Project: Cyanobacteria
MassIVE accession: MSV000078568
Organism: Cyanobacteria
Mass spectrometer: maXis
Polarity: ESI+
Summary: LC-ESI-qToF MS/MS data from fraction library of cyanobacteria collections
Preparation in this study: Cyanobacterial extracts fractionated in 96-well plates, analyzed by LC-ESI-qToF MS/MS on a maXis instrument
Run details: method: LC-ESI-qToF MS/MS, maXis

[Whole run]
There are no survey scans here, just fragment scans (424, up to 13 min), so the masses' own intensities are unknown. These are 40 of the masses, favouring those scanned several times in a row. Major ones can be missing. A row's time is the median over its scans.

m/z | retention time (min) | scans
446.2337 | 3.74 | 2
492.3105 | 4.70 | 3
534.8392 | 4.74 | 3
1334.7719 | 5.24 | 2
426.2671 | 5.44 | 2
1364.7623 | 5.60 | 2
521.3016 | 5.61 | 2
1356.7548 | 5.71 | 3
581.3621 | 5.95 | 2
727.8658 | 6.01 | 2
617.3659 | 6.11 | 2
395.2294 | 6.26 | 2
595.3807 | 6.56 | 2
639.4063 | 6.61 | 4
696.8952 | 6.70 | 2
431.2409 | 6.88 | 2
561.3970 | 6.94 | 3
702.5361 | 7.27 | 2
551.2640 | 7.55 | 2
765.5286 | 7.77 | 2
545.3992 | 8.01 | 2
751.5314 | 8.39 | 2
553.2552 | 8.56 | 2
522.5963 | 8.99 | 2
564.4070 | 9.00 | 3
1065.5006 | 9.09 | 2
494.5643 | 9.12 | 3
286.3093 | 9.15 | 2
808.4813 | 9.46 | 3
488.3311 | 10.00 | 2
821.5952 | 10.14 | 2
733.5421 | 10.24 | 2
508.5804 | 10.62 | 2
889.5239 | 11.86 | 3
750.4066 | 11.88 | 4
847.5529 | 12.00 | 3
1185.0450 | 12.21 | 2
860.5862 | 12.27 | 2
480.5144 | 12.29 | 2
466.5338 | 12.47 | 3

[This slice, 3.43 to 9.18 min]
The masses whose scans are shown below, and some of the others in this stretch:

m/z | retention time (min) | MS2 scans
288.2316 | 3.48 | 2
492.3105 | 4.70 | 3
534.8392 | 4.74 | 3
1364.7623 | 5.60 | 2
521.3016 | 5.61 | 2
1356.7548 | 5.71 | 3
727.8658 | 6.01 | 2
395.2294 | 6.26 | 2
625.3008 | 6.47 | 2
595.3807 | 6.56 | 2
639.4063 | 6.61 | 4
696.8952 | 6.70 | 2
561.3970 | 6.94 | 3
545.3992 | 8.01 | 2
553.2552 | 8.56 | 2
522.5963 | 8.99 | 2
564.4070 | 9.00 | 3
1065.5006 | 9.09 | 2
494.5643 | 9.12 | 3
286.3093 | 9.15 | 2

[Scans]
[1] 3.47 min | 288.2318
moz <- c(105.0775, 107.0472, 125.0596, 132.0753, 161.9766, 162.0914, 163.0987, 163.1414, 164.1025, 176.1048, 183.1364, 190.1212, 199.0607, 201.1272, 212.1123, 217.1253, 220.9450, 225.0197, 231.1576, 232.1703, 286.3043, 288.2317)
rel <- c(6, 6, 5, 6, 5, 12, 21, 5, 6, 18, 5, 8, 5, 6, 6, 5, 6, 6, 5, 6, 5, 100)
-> Losses from the precursor: C4H8 to 232.1703. Assigned ions: 190.1212 C12H16NO+, 176.1048 C11H14NO+, 162.0914 C10H12NO+. Best ion formula, uncertain: C19H30NO+.

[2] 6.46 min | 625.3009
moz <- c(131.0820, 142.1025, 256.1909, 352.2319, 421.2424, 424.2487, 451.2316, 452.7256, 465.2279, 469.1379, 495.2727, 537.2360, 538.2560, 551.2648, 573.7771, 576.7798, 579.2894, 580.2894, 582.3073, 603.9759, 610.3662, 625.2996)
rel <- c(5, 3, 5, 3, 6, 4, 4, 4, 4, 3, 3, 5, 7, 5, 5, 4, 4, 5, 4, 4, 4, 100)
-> Losses from the precursor: CH2O2 to 579.2894. C36H41N4O6+; most likely C36H40N4O6 as [M+H]+. No structure assigned. This scan alone may not settle the call.

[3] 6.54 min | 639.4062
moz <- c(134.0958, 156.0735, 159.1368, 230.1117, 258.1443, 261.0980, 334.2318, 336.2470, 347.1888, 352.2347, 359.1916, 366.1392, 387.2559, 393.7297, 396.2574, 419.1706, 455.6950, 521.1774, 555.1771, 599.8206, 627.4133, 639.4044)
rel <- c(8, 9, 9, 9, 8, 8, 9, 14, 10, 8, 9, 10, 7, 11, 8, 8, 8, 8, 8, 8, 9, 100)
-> Best ion formula, uncertain: C33H60NaO10+. Another ion of the same compound would help confirm this.

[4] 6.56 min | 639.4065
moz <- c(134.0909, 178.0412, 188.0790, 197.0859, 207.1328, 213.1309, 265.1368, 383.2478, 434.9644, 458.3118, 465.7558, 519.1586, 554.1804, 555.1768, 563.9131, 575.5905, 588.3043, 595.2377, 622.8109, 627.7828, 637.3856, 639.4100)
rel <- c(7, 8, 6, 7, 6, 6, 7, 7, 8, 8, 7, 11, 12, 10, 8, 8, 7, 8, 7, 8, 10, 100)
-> Best ion formula, uncertain: C33H60NaO10+. Another ion of the same compound would help confirm this.

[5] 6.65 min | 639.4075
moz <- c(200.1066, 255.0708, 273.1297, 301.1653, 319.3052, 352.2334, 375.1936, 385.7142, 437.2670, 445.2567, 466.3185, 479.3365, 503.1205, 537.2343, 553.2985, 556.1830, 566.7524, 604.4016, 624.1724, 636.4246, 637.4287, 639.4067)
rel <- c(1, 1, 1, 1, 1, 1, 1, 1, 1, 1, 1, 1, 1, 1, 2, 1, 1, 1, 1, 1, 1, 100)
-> Best ion formula, uncertain: C33H60NaO10+. Another ion of the same compound would help confirm this.

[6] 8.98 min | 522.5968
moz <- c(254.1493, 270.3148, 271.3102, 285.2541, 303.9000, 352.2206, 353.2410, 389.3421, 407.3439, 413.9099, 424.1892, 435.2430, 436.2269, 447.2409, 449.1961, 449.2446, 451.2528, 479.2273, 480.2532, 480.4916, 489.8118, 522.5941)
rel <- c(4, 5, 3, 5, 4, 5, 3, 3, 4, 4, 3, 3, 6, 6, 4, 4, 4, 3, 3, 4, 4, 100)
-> Best ion formula, uncertain: C36H76N+. This scan alone may not settle the call.

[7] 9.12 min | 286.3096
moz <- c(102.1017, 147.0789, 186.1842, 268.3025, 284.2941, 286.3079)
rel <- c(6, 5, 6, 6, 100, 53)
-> Fragments: 268.3025 C18H38N+, 186.1842 C11H24NO+. Best ion formula, uncertain: C18H40NO+.

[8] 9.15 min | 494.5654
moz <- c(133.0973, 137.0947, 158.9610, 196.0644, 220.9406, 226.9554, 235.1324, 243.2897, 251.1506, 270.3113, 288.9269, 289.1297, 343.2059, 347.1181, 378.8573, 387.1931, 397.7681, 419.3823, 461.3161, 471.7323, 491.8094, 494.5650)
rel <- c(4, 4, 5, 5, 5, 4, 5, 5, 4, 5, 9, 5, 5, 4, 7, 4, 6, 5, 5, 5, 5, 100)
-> Best ion formula, uncertain: C34H72N+. This scan alone may not settle the call.

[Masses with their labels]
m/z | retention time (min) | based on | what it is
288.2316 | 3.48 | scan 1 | tentatively C19H30NO+
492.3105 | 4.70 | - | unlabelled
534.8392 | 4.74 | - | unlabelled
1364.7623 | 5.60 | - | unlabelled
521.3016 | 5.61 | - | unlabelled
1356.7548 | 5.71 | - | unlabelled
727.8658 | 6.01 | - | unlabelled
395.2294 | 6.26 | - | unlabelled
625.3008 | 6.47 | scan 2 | probably C36H40N4O6 [M+H]+
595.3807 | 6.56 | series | likely an ethoxylated polymer, one of a series with steps of C2H4O
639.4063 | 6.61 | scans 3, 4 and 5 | tentatively C33H60NaO10+, in a PEG-type series, so probably a contaminant
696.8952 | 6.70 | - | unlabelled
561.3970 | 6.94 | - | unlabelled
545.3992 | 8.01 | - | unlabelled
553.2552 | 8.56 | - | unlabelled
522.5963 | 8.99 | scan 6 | tentatively C36H76N+
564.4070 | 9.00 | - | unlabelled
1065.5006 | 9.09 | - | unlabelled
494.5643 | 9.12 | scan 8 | tentatively C34H72N+
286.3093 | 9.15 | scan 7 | tentatively C18H40NO+